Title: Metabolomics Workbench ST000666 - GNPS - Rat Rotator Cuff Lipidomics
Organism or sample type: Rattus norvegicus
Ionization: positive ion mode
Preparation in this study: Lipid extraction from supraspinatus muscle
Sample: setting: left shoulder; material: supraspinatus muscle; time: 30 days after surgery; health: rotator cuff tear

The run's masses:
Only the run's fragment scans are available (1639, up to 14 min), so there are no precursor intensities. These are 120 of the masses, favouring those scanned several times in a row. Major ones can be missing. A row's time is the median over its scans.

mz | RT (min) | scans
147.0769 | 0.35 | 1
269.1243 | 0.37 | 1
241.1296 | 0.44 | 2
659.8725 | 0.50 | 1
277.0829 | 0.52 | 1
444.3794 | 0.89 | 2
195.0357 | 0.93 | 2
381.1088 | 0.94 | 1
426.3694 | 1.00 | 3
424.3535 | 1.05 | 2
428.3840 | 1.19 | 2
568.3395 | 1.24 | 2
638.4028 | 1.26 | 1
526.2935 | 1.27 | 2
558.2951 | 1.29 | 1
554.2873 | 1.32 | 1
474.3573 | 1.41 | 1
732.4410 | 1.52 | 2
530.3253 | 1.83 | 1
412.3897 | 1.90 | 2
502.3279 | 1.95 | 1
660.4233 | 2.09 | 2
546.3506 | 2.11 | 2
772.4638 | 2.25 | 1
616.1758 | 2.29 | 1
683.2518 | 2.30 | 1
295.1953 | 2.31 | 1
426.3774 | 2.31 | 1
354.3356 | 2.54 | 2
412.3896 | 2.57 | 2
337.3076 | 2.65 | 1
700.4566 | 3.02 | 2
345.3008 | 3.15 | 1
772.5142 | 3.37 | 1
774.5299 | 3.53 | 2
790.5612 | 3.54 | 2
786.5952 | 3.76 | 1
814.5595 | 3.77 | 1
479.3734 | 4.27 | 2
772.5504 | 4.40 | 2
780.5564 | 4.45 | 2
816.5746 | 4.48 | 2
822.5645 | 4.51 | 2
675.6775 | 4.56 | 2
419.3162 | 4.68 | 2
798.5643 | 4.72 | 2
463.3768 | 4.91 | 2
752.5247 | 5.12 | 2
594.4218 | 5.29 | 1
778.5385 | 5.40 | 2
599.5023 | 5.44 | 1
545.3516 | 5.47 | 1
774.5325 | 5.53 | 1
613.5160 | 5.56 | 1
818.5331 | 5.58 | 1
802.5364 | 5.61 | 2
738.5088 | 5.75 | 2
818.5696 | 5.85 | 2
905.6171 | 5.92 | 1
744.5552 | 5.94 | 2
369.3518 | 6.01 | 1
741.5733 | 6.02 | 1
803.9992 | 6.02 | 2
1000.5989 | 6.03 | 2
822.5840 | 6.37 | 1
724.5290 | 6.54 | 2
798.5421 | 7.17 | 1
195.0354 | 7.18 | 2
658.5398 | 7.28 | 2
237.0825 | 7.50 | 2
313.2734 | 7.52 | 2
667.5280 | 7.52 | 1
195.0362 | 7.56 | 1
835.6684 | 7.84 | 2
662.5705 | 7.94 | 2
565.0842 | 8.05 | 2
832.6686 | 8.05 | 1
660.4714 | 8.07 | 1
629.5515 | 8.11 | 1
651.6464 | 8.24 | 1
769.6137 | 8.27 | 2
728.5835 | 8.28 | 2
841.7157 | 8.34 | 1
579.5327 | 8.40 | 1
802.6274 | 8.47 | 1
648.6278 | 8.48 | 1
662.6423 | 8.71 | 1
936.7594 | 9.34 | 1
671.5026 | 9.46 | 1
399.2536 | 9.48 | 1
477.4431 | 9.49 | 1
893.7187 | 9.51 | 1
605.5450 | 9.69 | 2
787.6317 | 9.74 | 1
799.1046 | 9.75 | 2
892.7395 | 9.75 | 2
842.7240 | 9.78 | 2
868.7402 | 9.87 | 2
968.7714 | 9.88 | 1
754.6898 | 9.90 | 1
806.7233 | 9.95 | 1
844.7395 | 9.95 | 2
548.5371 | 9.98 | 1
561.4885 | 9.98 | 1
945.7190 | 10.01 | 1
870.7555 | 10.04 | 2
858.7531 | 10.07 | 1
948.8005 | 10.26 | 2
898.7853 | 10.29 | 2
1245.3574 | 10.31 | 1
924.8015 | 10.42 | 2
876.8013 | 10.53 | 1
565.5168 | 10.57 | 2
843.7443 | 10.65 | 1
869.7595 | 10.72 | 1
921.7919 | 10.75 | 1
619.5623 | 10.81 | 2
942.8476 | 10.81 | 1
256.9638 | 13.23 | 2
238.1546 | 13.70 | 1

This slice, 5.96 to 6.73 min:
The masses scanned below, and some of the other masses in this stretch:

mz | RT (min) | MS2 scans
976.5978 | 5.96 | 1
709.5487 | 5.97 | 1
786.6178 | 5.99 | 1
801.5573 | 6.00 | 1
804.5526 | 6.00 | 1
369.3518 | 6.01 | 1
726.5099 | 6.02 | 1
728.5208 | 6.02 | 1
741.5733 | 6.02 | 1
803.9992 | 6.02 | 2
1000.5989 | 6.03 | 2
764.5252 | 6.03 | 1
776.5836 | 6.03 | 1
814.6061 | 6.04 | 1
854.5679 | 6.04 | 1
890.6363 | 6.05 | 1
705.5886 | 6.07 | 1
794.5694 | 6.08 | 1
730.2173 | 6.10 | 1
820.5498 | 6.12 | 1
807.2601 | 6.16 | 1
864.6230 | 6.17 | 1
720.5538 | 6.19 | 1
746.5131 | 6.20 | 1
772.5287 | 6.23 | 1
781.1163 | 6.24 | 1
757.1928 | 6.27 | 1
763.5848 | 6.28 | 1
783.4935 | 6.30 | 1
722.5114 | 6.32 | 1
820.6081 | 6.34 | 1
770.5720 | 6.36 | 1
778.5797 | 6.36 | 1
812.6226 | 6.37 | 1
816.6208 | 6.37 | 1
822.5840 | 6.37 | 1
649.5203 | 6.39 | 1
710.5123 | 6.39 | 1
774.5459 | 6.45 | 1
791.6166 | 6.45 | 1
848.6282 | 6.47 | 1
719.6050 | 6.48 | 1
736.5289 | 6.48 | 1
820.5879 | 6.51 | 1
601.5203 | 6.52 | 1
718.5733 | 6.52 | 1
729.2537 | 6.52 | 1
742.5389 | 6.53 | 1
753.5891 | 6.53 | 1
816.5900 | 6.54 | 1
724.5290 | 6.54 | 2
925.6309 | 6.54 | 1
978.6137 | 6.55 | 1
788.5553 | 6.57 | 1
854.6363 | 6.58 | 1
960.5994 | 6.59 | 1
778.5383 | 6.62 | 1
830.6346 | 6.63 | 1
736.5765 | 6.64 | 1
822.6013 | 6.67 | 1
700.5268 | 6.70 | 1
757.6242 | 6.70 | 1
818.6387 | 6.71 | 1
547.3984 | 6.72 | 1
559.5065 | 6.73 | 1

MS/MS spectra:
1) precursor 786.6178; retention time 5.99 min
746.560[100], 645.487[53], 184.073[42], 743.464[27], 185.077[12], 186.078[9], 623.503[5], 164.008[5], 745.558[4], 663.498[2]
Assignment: Best ion formula, uncertain: C44H86N2O7P+. What was isolated is the M+1 isotope of that ion.

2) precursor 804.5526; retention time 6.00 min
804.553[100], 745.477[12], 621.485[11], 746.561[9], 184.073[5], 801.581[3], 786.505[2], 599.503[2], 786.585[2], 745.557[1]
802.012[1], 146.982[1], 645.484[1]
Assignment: Best ion formula, uncertain: C44H80NNaO8P+.
Assigned peaks:
  m/z 146.982 C2H5NaO4P+
  m/z 745.477 C41H71NaO8P+ loss of C3H9N
  m/z 746.561 C43H80NaO6P+•
  m/z 804.553 precursor

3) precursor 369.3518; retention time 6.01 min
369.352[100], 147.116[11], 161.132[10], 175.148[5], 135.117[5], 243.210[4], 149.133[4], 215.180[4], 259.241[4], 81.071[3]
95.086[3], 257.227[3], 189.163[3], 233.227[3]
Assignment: The ion is C27H45+.
Assigned peaks:
  m/z 95.086 C7H11+
  m/z 135.117 C10H15+
  m/z 147.116 C11H15+
  m/z 149.133 C11H17+
  m/z 161.132 C12H17+
  m/z 175.148 C13H19+
  m/z 189.163 C14H21+
  m/z 215.180 C16H23+
  m/z 233.227 C17H29+
  m/z 243.210 C18H27+
  m/z 257.227 C19H29+
  m/z 259.241 C19H31+
  m/z 369.352 precursor

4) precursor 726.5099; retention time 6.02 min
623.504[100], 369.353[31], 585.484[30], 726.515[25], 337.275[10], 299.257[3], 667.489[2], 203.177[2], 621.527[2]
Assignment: C40H73NO8P+; most likely C40H72NO8P as [M+H]+. No structure assigned.
Assigned peaks:
  m/z 337.275 C21H37O3+
  m/z 369.353 C27H45+
  m/z 726.515 precursor

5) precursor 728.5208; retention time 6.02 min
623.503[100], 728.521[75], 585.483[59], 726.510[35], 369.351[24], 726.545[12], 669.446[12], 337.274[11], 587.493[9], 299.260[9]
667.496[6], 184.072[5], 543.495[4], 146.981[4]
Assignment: Probably PC 30:0, C38H76NO8P, as [M+Na]+. This ion alone may not settle the call.
Assigned peaks:
  m/z 299.260 C18H35O3+
  m/z 337.274 C21H37O3+
  m/z 369.351 C27H45+
  m/z 543.495 C33H67O5+
  m/z 623.503 C34H72O7P+
  m/z 669.446 C35H67NaO8P+ loss of C3H9N
  m/z 728.521 precursor

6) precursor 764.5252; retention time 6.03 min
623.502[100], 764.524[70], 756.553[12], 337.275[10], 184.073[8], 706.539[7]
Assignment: The ion is C43H75NO8P+.

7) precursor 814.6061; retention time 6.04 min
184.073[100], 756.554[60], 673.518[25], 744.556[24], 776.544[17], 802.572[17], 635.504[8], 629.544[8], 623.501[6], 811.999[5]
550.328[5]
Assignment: Best ion formula, uncertain: C44H85N3O8P+. This ion alone may not settle the call.
Assigned peaks:
  m/z 550.328 C25H49N3O8P+
  m/z 673.518 C38H74O7P+
  m/z 744.556 C41H79NO8P+ loss of C3H6N2
  m/z 756.554 C42H79NO8P+ loss of C2H6N2

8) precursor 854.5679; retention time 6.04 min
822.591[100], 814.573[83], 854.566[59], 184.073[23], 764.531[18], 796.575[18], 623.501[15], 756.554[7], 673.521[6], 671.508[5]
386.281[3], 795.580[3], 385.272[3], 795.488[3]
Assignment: Best ion formula, uncertain: C50H81NO8P+. This scan alone may not settle the call.

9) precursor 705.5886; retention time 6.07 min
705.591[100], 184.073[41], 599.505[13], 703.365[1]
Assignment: Lipid SM 34:0;O2 (C39H81N2O6P, [M+H]+); chains and positions are not fixed.

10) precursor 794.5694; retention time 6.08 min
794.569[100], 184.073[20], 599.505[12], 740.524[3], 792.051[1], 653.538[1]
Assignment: Best ion formula, uncertain: C45H81NO8P+.
Assigned peaks:
  m/z 599.505 C39H67O4+
  m/z 740.524 C41H75NO8P+ loss of C4H6
  m/z 794.569 precursor

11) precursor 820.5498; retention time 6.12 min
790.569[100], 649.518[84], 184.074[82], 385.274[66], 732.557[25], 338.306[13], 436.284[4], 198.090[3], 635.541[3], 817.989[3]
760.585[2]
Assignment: Best ion formula, uncertain: C46H79NO9P+. Likely class: Glycerophospholipids.
Assigned peaks:
  m/z 338.306 C21H40NO2+
  m/z 385.274 C25H37O3+

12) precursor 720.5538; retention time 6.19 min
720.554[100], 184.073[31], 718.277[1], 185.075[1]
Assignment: Lipid PC 31:0 (C39H78NO8P, [M+H]+); chains and positions are not fixed.

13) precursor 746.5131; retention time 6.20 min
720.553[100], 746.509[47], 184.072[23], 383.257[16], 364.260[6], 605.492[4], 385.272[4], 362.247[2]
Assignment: Best ion formula, uncertain: C43H73NO7P+.

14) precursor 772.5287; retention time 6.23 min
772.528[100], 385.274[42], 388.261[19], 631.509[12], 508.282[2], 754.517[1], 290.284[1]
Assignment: Probably PE O-40:9, C45H74NO7P, as [M+H]+.
Assigned peaks:
  m/z 388.261 C20H39NO4P+
  m/z 508.282 C27H43NO6P+
  m/z 631.509 C43H67O3+
  m/z 772.528 precursor

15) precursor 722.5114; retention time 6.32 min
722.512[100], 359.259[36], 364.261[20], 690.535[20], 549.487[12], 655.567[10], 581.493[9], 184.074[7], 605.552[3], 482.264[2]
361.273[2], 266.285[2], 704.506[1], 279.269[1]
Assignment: The ion is C41H73NO7P+. Likely class: Glycerophospholipids.
Assigned peaks:
  m/z 266.285 C18H36N+
  m/z 359.259 C23H35O3+
  m/z 361.273 C23H37O3+
  m/z 364.261 C18H39NO4P+
  m/z 482.264 C25H41NO6P+
  m/z 549.487 C35H65O4+
  m/z 581.493 C39H65O3+
  m/z 605.552 C39H73O4+
  m/z 722.512 precursor

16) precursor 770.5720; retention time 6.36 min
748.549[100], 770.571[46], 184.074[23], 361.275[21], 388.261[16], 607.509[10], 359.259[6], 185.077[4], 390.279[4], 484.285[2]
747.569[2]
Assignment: Best ion formula, uncertain: C43H81NO8P+. This scan alone may not settle the call.

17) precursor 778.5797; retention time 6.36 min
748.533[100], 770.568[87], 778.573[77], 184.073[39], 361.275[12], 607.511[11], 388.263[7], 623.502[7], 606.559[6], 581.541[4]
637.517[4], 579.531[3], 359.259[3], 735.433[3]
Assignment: Best ion formula, uncertain: C45H81NO7P+. This scan alone may not settle the call.

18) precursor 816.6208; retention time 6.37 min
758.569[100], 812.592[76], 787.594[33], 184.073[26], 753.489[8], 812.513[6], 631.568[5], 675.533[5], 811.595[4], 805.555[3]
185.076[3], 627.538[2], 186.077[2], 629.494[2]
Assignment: Best ion formula, uncertain: C44H87N3O8P+. This ion alone may not settle the call.
Assigned peaks:
  m/z 675.533 C38H76O7P+
  m/z 758.569 C42H81NO8P+ loss of C2H6N2
  m/z 787.594 C43H84N2O8P+ loss of CH3N

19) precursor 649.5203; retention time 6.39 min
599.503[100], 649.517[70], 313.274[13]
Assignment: Best ion formula, uncertain: C43H69O4+. This scan alone may not settle the call.
Assigned peaks:
  m/z 313.274 C19H37O3+
  m/z 599.503 C39H67O4+ loss of C4H2
  m/z 649.517 precursor

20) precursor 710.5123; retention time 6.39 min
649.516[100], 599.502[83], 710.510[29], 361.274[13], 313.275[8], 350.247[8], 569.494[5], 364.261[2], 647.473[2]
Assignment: C40H73NO7P+; most likely C40H72NO7P as [M+H]+. No structure assigned. This scan alone may not settle the call.
Assigned peaks:
  m/z 313.275 C19H37O3+
  m/z 361.274 C23H37O3+
  m/z 569.494 C38H65O3+
  m/z 599.502 C39H67O4+
  m/z 649.516 C39H72NO4P+•
  m/z 710.510 precursor

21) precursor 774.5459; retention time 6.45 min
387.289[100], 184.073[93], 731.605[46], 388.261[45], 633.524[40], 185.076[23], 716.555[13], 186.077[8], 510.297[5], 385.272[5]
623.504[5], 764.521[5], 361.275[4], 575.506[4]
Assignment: The ion is C45H77NO7P+.
Assigned peaks:
  m/z 361.275 C23H37O3+
  m/z 387.289 C25H39O3+
  m/z 388.261 C20H39NO4P+
  m/z 510.297 C27H45NO6P+
  m/z 633.524 C43H69O3+

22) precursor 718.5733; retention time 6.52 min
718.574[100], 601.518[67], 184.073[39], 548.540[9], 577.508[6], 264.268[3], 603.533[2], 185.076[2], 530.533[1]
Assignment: [M+H]+ of PC O-32:1, C40H80NO7P (rule-based lipid annotation).
Assigned peaks:
  m/z 264.268 C18H34N+
  m/z 548.540 C36H70NO2+
  m/z 601.518 C39H69O4+
  m/z 718.574 precursor

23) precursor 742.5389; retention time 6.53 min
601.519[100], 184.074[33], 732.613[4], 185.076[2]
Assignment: The ion is C41H77NO8P+.
Assigned peaks:
  m/z 601.519 C39H69O4+

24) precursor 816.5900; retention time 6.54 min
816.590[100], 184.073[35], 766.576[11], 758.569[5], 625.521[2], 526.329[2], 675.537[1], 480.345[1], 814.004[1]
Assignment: Lipid: PC O-40:8 (C48H82NO7P, [M+H]+). Sum composition; the individual chains are not resolved.
Assigned peaks:
  m/z 526.329 C28H49NO6P+
  m/z 625.521 C41H69O4+
  m/z 766.576 C44H81NO7P+ loss of C4H2
  m/z 816.590 precursor

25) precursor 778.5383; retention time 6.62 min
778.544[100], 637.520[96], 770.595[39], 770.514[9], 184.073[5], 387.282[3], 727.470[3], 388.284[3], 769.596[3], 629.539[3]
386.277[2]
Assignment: Level 3: PE 39:6 | C44H76NO8P | [M+H]+.
Assigned peaks:
  m/z 637.520 C42H69O4+
  m/z 778.544 precursor

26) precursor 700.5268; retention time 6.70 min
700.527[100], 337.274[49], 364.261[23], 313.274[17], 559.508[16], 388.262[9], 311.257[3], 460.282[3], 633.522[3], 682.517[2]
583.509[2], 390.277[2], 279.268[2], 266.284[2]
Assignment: The ion is C39H75NO7P+.
Assigned peaks:
  m/z 311.257 C19H35O3+
  m/z 313.274 C19H37O3+
  m/z 337.274 C21H37O3+
  m/z 364.261 C18H39NO4P+
  m/z 388.262 C20H39NO4P+
  m/z 460.282 C23H43NO6P+
  m/z 559.508 C37H67O3+
  m/z 633.522 C36H74O6P+ loss of C3HNO
  m/z 682.517 C39H73NO6P+ loss of H2O
  m/z 700.527 precursor

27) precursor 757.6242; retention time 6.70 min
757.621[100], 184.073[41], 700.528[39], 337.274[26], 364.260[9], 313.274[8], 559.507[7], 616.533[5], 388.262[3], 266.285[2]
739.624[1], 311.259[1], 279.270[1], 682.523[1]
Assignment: sphingomyelin; SM 38:2;O2; C43H85N2O6P; [M+H]+.
Assigned peaks:
  m/z 266.285 C18H36N+
  m/z 313.274 C19H37O3+
  m/z 337.274 C21H37O3+
  m/z 364.260 C18H39NO4P+
  m/z 757.621 precursor

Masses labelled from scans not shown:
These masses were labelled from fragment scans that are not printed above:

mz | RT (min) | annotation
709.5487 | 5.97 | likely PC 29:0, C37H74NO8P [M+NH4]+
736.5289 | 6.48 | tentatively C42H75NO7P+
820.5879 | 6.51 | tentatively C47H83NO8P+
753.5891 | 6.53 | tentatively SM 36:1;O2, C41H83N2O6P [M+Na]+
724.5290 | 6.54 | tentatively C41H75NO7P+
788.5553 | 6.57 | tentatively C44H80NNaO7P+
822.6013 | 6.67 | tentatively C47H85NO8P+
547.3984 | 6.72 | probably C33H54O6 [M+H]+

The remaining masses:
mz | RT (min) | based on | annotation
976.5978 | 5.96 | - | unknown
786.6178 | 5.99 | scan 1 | perhaps an isotope peak of C44H86N2O7P+
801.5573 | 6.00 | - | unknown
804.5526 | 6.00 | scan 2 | tentatively C44H80NNaO8P+
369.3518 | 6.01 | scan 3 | C27H45+
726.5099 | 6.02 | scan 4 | probably C40H72NO8P [M+H]+
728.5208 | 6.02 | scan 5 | likely PC 30:0, C38H76NO8P [M+Na]+
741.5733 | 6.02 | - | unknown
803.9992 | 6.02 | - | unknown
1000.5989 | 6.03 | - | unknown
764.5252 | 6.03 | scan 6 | probably C43H75NO8P+
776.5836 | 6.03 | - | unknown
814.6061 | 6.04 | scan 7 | tentatively C44H85N3O8P+
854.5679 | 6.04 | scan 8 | tentatively C50H81NO8P+
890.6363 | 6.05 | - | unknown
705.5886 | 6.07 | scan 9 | SM 34:0;O2, C39H81N2O6P [M+H]+
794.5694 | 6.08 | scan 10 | tentatively C45H81NO8P+
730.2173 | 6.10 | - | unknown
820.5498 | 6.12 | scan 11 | tentatively C46H79NO9P+
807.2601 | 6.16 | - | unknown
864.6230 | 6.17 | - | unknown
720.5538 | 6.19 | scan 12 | PC 31:0, C39H78NO8P [M+H]+
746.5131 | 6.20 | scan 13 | tentatively C43H73NO7P+
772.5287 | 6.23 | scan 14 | likely PE O-40:9, C45H74NO7P [M+H]+
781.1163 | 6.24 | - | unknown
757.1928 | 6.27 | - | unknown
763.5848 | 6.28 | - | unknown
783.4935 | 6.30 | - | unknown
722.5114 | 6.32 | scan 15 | C41H73NO7P+
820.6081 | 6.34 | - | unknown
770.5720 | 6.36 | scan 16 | tentatively C43H81NO8P+
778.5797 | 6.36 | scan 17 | tentatively C45H81NO7P+
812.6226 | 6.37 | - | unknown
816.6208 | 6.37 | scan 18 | tentatively C44H87N3O8P+
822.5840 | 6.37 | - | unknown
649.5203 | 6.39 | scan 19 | tentatively C43H69O4+
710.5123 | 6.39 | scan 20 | probably C40H72NO7P [M+H]+
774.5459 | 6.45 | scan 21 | C45H77NO7P+
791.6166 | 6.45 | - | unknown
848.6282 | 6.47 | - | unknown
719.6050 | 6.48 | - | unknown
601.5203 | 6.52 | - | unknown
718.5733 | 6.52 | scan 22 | PC O-32:1, C40H80NO7P [M+H]+
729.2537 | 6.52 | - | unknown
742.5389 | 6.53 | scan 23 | C41H77NO8P+
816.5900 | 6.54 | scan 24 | PC O-40:8, C48H82NO7P [M+H]+
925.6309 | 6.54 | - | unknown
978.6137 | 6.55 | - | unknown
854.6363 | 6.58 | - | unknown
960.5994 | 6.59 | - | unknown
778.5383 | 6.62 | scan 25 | PE 39:6, C44H76NO8P [M+H]+
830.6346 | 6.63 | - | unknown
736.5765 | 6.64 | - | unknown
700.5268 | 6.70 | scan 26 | C39H75NO7P+
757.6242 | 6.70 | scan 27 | SM 38:2;O2, C43H85N2O6P [M+H]+
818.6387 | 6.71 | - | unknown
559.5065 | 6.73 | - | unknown